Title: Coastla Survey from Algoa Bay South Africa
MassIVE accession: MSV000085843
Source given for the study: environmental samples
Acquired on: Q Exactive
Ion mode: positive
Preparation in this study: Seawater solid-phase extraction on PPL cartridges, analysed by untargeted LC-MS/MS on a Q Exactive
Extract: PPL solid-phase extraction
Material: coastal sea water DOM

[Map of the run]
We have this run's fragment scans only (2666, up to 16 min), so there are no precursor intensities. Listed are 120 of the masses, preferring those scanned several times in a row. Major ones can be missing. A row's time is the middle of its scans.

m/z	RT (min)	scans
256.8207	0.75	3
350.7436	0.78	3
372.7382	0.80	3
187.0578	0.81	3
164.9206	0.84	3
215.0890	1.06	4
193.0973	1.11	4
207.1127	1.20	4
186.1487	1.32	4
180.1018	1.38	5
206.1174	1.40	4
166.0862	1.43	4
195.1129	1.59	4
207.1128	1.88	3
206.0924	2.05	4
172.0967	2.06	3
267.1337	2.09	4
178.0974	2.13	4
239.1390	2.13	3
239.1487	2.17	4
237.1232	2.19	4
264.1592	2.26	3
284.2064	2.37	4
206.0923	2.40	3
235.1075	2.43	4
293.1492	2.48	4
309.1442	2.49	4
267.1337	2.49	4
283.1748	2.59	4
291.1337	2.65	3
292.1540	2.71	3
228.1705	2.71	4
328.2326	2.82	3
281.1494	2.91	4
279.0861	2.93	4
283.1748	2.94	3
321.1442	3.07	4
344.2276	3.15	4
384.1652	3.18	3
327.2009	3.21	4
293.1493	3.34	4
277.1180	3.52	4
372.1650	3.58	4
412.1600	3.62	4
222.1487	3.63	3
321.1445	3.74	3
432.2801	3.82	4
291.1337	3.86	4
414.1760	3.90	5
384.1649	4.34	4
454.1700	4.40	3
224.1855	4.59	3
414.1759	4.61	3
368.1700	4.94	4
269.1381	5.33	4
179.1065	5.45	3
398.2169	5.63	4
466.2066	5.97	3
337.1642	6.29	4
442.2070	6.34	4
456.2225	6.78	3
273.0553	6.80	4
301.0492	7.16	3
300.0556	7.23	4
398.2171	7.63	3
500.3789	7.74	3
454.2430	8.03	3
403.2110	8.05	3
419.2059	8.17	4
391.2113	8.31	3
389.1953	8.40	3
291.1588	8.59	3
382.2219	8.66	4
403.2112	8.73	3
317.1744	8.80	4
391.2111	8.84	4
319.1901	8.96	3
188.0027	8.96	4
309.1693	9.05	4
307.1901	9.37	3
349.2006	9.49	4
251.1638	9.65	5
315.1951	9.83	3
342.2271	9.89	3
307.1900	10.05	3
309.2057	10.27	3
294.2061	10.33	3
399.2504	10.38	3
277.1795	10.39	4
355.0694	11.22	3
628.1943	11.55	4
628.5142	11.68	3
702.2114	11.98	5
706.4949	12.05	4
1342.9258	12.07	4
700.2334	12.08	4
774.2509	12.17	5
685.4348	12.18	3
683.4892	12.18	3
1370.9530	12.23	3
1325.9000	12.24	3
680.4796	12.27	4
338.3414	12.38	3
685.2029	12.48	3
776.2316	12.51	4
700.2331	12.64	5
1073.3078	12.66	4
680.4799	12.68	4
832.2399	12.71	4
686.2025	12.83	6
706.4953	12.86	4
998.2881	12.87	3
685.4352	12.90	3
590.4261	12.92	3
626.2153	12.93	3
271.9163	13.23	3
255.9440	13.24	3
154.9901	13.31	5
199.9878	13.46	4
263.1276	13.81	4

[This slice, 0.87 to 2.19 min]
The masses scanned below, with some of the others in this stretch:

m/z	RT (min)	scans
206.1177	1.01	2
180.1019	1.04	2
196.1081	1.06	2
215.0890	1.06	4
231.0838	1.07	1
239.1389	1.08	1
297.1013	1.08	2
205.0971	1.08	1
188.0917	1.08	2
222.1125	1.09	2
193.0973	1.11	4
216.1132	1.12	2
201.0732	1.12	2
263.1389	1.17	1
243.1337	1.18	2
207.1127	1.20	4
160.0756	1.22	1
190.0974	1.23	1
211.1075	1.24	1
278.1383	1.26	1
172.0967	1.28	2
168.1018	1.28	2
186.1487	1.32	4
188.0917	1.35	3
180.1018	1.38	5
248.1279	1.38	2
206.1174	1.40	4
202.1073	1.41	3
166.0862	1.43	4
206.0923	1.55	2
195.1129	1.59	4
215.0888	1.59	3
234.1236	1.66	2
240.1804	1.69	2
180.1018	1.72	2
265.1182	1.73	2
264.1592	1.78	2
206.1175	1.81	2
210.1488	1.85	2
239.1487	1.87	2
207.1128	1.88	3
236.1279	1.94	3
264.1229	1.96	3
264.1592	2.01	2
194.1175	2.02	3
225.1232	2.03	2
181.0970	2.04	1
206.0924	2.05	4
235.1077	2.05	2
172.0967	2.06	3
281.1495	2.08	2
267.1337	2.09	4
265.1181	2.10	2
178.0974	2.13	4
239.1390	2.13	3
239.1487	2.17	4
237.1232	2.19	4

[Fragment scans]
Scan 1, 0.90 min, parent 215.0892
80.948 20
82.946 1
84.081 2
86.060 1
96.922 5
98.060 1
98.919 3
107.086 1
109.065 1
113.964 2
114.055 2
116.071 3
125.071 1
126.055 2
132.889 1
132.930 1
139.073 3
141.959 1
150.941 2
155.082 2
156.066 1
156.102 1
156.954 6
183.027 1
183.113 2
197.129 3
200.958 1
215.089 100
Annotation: Tentative composition C8H16NaO5+. This spectrum alone may not be enough to confirm it.

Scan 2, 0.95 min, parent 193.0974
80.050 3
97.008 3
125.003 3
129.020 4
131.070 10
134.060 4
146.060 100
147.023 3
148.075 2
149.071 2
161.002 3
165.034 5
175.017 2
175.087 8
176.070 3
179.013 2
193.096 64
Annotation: [M+H]+ of C10H12N2O2; best candidate, uncertain: 3-[2-(hydroxyamino)ethyl]-1H-indol-5-ol, ONCCc1c[nH]c2ccc(O)cc12.
Fragment ions: 193.096 = C10H13N2O2+ precursor; 175.087 = C10H11N2O+ (H2O lost); 146.060 = C9H8NO+ (CH5NO lost)
Possible structures for C10H12N2O2 [M+H]+ (probability): 3-[2-(hydroxyamino)ethyl]-1H-indol-5-ol, ONCCc1c[nH]c2ccc(O)cc12 0.60; O=c1cccc2n1CC1CC2CNO1 (in silico) 0.03; other 0.37

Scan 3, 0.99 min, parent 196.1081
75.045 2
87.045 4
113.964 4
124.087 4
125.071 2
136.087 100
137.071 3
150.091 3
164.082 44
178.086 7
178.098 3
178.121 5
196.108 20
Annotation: Likely formula C9H13N3O2 ([M+H]+, ion C9H14N3O2+).
Fragment ions: 196.108 = C9H14N3O2+ precursor; 164.082 = C8H10N3O+ (CH4O lost); 136.087 = C7H10N3+ (C2H4O2 lost)
Possible structures for C9H13N3O2 [M+H]+ (probability): N-(4,6-dimethylpyrimidin-2-yl)-2-methoxyacetamide, COCC(=O)Nc1nc(C)cc(C)n1 0.10; other 0.90

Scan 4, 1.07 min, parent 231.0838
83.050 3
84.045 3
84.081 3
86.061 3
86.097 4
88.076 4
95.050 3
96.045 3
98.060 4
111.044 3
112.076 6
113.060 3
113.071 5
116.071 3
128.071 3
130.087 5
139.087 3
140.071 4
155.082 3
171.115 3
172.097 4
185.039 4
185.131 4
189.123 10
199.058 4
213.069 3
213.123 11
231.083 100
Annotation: Losses from the precursor: CH4O to 199.058. Low-mass fragments fit 155.082 C7H11N2O2+, 140.071 C7H10NO2+, 139.087 C7H11N2O+, 128.071 C6H10NO2+, 113.071 C5H9N2O+, 112.076 C6H10NO+, 98.060 C5H8NO+, 96.045 C5H6NO+, 86.061 C4H8NO+, 84.081 C5H10N+. Possible markers: 84.081 (lysine or pipecolate immonium).

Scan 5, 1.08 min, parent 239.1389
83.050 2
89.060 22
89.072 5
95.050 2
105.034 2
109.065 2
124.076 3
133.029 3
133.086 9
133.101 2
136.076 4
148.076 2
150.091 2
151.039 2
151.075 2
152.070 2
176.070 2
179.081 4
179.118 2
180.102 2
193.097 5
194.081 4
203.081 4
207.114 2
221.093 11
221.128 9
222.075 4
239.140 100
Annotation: Likely formula C12H18N2O3 ([M+H]+, ion C12H19N2O3+).
Fragment ions: 239.140 = C12H19N2O3+ precursor; 221.128 = C12H17N2O2+ (H2O lost); 207.114 = C11H15N2O2+ (CH4O lost); 194.081 = C10H12NO3+ (C2H7N lost); 193.097 = C10H13N2O2+ (C2H6O lost); 180.102 = C10H14NO2+ (C2H5NO lost); 179.118 = C10H15N2O+ (C2H4O2 lost); 179.081 = C9H11N2O2+ (C3H8O lost); 176.070 = C10H10NO2+; 152.070 = C8H10NO2+ (C4H9NO lost); 151.075 = C9H11O2+ (C3H8N2O lost); 151.039 = C8H7O3+ (C4H12N2 lost); 150.091 = C9H12NO+ (C3H7NO2 lost); 148.076 = C9H10NO+ (C3H9NO2 lost); 136.076 = C8H10NO+ (C4H9NO2 lost); 124.076 = C7H10NO+ (C5H9NO2 lost); 109.065 = C7H9O+ (C5H10N2O2 lost); 105.034 = C7H5O+ (C5H14N2O2 lost); 95.050 = C6H7O+ (C6H12N2O2 lost); 89.072 = C3H9N2O+ (C9H10O2 lost); 83.050 = C5H7O+ (C7H12N2O2 lost)

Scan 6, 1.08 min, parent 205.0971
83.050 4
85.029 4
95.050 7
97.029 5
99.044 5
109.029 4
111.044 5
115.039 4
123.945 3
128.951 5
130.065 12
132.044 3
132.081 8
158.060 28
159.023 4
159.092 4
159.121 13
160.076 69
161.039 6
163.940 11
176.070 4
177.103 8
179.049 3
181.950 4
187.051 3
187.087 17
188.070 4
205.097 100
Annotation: Composition C11H13N2O2+; not identified further. Another ion of the same compound would help confirm this.
Fragment ions: 205.097 = C11H13N2O2+ precursor; 188.070 = C11H10NO2+ (NH3 lost); 187.087 = C11H11N2O+ (H2O lost); 177.103 = C10H13N2O+ (CO lost); 176.070 = C10H10NO2+ (CH3N lost); 160.076 = C10H10NO+ (CH3NO lost); 159.092 = C10H11N2+ (CH2O2 lost); 158.060 = C10H8NO+ (CH5NO lost); 132.081 = C9H10N+ (C2H3NO2 lost); 132.044 = C8H6NO+ (C3H7NO lost); 130.065 = C9H8N+ (C2H5NO2 lost); 111.044 = C6H7O2+ (C5H6N2 lost); 109.029 = C6H5O2+ (C5H8N2 lost); 99.044 = C5H7O2+ (C6H6N2 lost); 97.029 = C5H5O2+ (C6H8N2 lost); 95.050 = C6H7O+ (C5H6N2O lost); 85.029 = C4H5O2+ (C7H8N2 lost); 83.050 = C5H7O+ (C6H6N2O lost)

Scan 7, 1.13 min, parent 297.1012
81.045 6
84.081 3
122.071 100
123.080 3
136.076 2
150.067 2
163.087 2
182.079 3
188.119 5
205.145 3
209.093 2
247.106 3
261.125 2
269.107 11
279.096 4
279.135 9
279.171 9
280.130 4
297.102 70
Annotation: Composition C12H17N4O3S+; not identified further. Likely class: Diazines.
Fragment ions: 297.102 = C12H17N4O3S+ precursor; 269.107 = C11H17N4O2S+ (CO lost); 188.119 = C11H14N3+ (CH3NO3S lost); 122.071 = C6H8N3+ (C6H9NO3S lost); 81.045 = C4H5N2+

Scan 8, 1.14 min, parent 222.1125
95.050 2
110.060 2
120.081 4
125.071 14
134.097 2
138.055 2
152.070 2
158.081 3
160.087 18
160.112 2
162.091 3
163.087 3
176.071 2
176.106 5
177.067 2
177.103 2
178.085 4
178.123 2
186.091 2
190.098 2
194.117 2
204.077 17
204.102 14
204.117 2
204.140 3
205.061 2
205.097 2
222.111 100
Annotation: Losses from the precursor: H2O to 204.102, CO2 to 178.123, CH2O2 to 176.106, C2H4O2 to 162.091. Low-mass fragments fit 160.112 C11H14N+, 160.087 C9H10N3+, 152.070 C8H10NO2+, 138.055 C7H8NO2+, 134.097 C9H12N+, 120.081 C8H10N+, 110.060 C6H8NO+. Possible markers: 120.081 (phenylalanine immonium).

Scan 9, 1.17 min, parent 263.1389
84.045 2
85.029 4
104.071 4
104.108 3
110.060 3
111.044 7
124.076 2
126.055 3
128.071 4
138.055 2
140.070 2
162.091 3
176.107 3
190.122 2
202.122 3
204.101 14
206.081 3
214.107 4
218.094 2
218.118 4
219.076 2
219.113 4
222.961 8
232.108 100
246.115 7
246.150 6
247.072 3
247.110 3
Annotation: Tentative composition C14H19N2O3+. Another ion of the same compound would help confirm this.

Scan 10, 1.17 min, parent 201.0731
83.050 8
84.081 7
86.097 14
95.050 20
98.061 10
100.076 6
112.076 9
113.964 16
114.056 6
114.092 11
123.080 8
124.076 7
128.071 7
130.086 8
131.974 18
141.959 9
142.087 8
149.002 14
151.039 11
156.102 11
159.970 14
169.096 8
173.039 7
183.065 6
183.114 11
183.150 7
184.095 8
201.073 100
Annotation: Low-mass fragments fit 128.071 C6H10NO2+, 124.076 C7H10NO+.

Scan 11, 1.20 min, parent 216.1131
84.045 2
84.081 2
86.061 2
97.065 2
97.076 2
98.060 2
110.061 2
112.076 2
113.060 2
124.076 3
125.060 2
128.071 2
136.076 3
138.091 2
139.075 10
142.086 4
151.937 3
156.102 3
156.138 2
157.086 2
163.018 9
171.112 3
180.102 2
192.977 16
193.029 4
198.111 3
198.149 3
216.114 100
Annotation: Low-mass fragments fit 156.138 C9H18NO+, 138.091 C8H12NO+, 136.076 C8H10NO+, 110.061 C6H8NO+, 97.076 C5H9N2+, 84.081 C5H10N+, 84.045 C4H6NO+. Possible markers: 136.076 (tyrosine immonium).

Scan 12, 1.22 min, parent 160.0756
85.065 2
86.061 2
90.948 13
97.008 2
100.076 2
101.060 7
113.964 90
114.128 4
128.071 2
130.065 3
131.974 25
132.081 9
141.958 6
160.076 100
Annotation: Tentative composition C10H10NO+. May be an in-source fragment. Much of the strong signal is not assigned to this ion.

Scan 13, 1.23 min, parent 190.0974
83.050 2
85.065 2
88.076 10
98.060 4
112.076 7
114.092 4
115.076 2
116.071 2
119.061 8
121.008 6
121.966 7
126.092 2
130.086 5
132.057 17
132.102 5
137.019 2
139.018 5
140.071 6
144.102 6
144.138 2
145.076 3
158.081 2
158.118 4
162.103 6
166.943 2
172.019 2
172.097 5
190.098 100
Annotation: Tentative composition C10H12N3O+.

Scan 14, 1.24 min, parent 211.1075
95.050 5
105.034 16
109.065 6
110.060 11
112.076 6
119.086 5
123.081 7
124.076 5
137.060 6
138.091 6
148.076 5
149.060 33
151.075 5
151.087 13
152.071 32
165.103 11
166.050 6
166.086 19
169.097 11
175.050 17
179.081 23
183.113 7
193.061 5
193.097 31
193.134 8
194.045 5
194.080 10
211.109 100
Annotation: Composition C10H15N2O3+; not identified further.
Fragment ions: 211.109 = C10H15N2O3+ precursor; 194.080 = C10H12NO3+ (NH3 lost); 193.097 = C10H13N2O2+ (H2O lost); 183.113 = C9H15N2O2+ (CO lost); 179.081 = C9H11N2O2+ (CH4O lost); 169.097 = C8H13N2O2+ (C2H2O lost); 166.086 = C9H12NO2+ (CH3NO lost); 166.050 = C8H8NO3+ (C2H7N lost); 165.103 = C9H13N2O+ (CH2O2 lost); 152.071 = C8H10NO2+ (C2H5NO lost); 151.087 = C8H11N2O+ (C2H4O2 lost); 151.075 = C9H11O2+ (CH4N2O lost); 149.060 = C9H9O2+ (CH6N2O lost); 148.076 = C9H10NO+ (CH5NO2 lost); 138.091 = C8H12NO+ (C2H3NO2 lost); 137.060 = C8H9O2+ (C2H6N2O lost); 124.076 = C7H10NO+ (C3H5NO2 lost); 119.086 = C9H11+ (CH4N2O3 lost); 112.076 = C6H10NO+ (C4H5NO2 lost); 110.060 = C6H8NO+ (C4H7NO2 lost); 109.065 = C7H9O+ (C3H6N2O2 lost); 105.034 = C7H5O+ (C3H10N2O2 lost); 95.050 = C6H7O+ (C4H8N2O2 lost)

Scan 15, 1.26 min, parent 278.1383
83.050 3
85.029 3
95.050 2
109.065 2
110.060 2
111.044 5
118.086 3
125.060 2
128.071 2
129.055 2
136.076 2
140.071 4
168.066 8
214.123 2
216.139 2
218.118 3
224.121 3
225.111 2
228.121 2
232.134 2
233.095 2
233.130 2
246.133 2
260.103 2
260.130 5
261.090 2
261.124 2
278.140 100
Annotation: Composition C15H20NO4+; not identified further.
Fragment ions: 278.140 = C15H20NO4+ precursor; 232.134 = C14H18NO2+ (CH2O2 lost); 225.111 = C12H17O4+ (C3H3N lost); 218.118 = C13H16NO2+ (C2H4O2 lost); 216.139 = C14H18NO+ (CH2O3 lost); 214.123 = C14H16NO+ (CH2O2 + H2O lost); 168.066 = C8H10NO3+ (C7H10O lost); 140.071 = C7H10NO2+ (C8H10O2 lost); 136.076 = C8H10NO+ (C7H10O3 lost); 129.055 = C6H9O3+ (C9H11NO lost); 128.071 = C6H10NO2+ (C9H10O2 lost); 125.060 = C7H9O2+ (C8H11NO2 lost); 118.086 = C5H12NO2+ (C10H8O2 lost); 111.044 = C6H7O2+ (C9H13NO2 lost); 110.060 = C6H8NO+ (C9H12O3 lost); 109.065 = C7H9O+ (C8H11NO3 lost); 95.050 = C6H7O+ (C9H13NO3 lost); 85.029 = C4H5O2+ (C11H15NO2 lost); 83.050 = C5H7O+ (C10H13NO3 lost)

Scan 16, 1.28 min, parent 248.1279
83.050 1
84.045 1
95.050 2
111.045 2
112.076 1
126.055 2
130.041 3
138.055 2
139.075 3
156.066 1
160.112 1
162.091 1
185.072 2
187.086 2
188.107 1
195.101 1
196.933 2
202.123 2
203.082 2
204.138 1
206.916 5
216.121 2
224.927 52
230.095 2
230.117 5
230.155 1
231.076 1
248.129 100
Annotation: Tentative composition C14H18NO3+.

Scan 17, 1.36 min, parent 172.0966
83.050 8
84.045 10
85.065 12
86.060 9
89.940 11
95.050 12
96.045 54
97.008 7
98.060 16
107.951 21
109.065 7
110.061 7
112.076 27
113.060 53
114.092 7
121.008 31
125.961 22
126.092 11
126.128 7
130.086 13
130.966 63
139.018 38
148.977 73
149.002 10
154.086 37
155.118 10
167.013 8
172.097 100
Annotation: Composition C8H14NO3+; not identified further.

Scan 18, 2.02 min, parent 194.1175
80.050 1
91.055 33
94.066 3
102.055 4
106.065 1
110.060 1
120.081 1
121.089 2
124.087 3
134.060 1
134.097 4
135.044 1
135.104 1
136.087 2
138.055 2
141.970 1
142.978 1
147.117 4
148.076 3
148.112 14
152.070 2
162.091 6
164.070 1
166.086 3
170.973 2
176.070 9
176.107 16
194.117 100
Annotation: Likely formula C11H15NO2 ([M+H]+, ion C11H16NO2+).
Fragment ions: 194.117 = C11H16NO2+ precursor; 176.107 = C11H14NO+ (H2O lost); 166.086 = C9H12NO2+ (C2H4 lost); 162.091 = C10H12NO+ (CH4O lost); 152.070 = C8H10NO2+ (C3H6 lost); 148.112 = C10H14N+ (CH2O2 lost); 148.076 = C9H10NO+ (C2H6O lost); 138.055 = C7H8NO2+ (C4H8 lost); 134.097 = C9H12N+ (C2H4O2 lost); 134.060 = C8H8NO+ (C3H8O lost); 102.055 = C4H8NO2+ (C7H8 lost); 94.066 = C6H8N+ (C5H8O2 lost); 91.055 = C7H7+ (C4H9NO2 lost)

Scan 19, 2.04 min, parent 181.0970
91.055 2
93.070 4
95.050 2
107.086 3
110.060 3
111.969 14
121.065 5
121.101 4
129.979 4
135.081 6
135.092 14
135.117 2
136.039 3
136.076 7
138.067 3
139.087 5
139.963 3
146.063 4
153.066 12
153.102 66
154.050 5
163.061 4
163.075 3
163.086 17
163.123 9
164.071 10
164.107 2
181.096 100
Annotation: Composition C9H13N2O2+; not identified further.
Fragment ions: 181.096 = C9H13N2O2+ precursor; 164.071 = C9H10NO2+ (NH3 lost); 163.086 = C9H11N2O+ (H2O lost); 153.102 = C8H13N2O+ (CO lost); 153.066 = C7H9N2O2+ (C2H4 lost); 139.087 = C7H11N2O+ (C2H2O lost); 136.076 = C8H10NO+ (CH3NO lost); 136.039 = C7H6NO2+ (C2H7N lost); 121.065 = C8H9O+ (CH4N2O lost); 110.060 = C6H8NO+ (C3H5NO lost); 107.086 = C8H11+ (CH2N2O2 lost); 93.070 = C7H9+ (C2H4N2O2 lost)

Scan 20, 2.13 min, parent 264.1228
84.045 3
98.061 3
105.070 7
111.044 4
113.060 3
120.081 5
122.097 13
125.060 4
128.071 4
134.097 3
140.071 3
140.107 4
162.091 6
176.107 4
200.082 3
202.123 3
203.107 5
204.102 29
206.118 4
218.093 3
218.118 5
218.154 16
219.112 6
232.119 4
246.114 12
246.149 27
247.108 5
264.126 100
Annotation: Composition C14H18NO4+; not identified further.
Fragment ions: 264.126 = C14H18NO4+ precursor; 218.118 = C13H16NO2+ (CH2O2 lost); 206.118 = C12H16NO2+ (C2H2O2 lost); 204.102 = C12H14NO2+ (C2H4O2 lost); 203.107 = C13H15O2+ (CH3NO2 lost); 202.123 = C13H16NO+ (CH2O3 lost); 176.107 = C11H14NO+ (C3H4O3 lost); 162.091 = C10H12NO+ (C4H6O3 lost); 140.107 = C8H14NO+ (C6H4O3 lost); 140.071 = C7H10NO2+ (C7H8O2 lost); 134.097 = C9H12N+ (C5H6O4 lost); 128.071 = C6H10NO2+ (C8H8O2 lost); 125.060 = C7H9O2+ (C7H9NO2 lost); 122.097 = C8H12N+ (C6H6O4 lost); 120.081 = C8H10N+ (C6H8O4 lost); 113.060 = C6H9O2+ (C8H9NO2 lost); 111.044 = C6H7O2+ (C8H11NO2 lost); 105.070 = C8H9+ (C6H9NO4 lost); 98.061 = C5H8NO+ (C9H10O3 lost); 84.045 = C4H6NO+ (C10H12O3 lost)

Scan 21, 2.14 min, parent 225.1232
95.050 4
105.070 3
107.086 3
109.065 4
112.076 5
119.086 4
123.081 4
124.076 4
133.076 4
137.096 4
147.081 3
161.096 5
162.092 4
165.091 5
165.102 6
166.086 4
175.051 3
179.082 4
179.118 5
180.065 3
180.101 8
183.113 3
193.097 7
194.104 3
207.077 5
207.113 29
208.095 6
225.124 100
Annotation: Likely formula C11H16N2O3 ([M+H]+, ion C11H17N2O3+).
Fragment ions: 225.124 = C11H17N2O3+ precursor; 207.113 = C11H15N2O2+ (H2O lost); 194.104 = C10H14N2O2+•; 193.097 = C10H13N2O2+ (CH4O lost); 183.113 = C9H15N2O2+ (C2H2O lost); 180.101 = C10H14NO2+ (CH3NO lost); 180.065 = C9H10NO3+ (C2H7N lost); 179.118 = C10H15N2O+ (CH2O2 lost); 179.082 = C9H11N2O2+ (C2H6O lost); 166.086 = C9H12NO2+ (C2H5NO lost); 165.102 = C9H13N2O+ (C2H4O2 lost); 165.091 = C10H13O2+ (CH4N2O lost); 162.092 = C10H12NO+ (CH5NO2 lost); 147.081 = C10H11O+ (CH6N2O2 lost); 137.096 = C9H13O+ (C2H4N2O2 lost); 133.076 = C8H9N2+ (C3H8O3 lost); 124.076 = C7H10NO+ (C4H7NO2 lost); 119.086 = C9H11+ (C2H6N2O3 lost); 112.076 = C6H10NO+ (C5H7NO2 lost); 109.065 = C7H9O+ (C4H8N2O2 lost); 107.086 = C8H11+ (C3H6N2O3 lost); 105.070 = C8H9+ (C3H8N2O3 lost); 95.050 = C6H7O+ (C5H10N2O2 lost)

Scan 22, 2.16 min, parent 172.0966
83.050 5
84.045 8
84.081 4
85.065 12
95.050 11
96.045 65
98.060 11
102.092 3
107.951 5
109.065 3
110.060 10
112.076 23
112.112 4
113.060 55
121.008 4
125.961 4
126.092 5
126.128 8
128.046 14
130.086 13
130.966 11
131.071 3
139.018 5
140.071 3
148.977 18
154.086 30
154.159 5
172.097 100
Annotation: Composition C8H14NO3+; not identified further.
Fragment ions: 172.097 = C8H14NO3+ precursor; 154.086 = C8H12NO2+ (H2O lost); 140.071 = C7H10NO2+ (CH4O lost); 131.071 = C6H11O3+ (C2H3N lost); 130.086 = C6H12NO2+ (C2H2O lost); 126.092 = C7H12NO+ (CH2O2 lost); 113.060 = C6H9O2+ (C2H5NO lost); 112.076 = C6H10NO+ (C2H4O2 lost); 110.060 = C6H8NO+ (C2H6O2 lost); 109.065 = C7H9O+ (CH5NO2 lost); 98.060 = C5H8NO+ (C3H6O2 lost); 96.045 = C5H6NO+ (C3H8O2 lost); 95.050 = C6H7O+ (C2H7NO2 lost); 85.065 = C5H9O+ (C3H5NO2 lost); 84.081 = C5H10N+ (C3H4O3 lost); 84.045 = C4H6NO+ (C4H8O2 lost); 83.050 = C5H7O+ (C3H7NO2 lost)

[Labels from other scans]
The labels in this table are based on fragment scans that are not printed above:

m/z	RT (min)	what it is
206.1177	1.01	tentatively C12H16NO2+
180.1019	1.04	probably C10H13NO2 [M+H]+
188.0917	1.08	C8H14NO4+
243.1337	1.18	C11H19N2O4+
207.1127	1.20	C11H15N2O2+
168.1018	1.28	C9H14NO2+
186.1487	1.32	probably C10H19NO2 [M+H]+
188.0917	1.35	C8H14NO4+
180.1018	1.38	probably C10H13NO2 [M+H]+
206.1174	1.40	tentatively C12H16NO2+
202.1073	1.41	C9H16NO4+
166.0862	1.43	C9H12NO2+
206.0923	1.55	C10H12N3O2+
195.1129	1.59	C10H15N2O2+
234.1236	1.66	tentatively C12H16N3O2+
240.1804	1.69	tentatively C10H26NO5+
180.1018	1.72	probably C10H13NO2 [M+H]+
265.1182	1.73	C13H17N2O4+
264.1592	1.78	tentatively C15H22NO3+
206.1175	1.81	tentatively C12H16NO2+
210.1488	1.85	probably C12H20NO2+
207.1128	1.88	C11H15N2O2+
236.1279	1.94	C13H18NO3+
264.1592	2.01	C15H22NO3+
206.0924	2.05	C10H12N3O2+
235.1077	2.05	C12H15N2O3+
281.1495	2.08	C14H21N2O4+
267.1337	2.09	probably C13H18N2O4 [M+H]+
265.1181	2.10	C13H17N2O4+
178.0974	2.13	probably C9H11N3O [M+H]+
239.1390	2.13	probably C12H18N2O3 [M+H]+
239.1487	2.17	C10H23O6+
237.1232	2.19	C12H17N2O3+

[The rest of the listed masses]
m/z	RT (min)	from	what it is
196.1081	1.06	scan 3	probably C9H13N3O2 [M+H]+
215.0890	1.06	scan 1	tentatively C8H16NaO5+
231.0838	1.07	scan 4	unlabelled
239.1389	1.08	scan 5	probably C12H18N2O3 [M+H]+
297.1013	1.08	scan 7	C12H17N4O3S+
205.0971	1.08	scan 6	probably C11H13N2O2+
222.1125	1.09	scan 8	unlabelled
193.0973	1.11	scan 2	tentatively 3-[2-(hydroxyamino)ethyl]-1H-indol-5-ol, C10H12N2O2 [M+H]+
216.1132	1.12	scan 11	unlabelled
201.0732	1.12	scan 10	unlabelled
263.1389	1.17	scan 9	tentatively C14H19N2O3+
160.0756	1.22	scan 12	tentatively C10H10NO+ (the spectrum may be mixed)
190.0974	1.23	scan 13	tentatively C10H12N3O+
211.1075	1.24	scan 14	C10H15N2O3+
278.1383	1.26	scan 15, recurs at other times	C15H20NO4+ (perhaps background, or a peak's tail)
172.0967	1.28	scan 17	probably C8H14NO3+
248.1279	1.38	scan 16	tentatively C14H18NO3+
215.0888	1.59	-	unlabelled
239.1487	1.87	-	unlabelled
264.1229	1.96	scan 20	C14H18NO4+
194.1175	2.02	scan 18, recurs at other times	probably C11H15NO2 [M+H]+ (perhaps background, or a peak's tail)
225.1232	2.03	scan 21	probably C11H16N2O3 [M+H]+
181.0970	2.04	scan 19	C9H13N2O2+
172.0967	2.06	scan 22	C8H14NO3+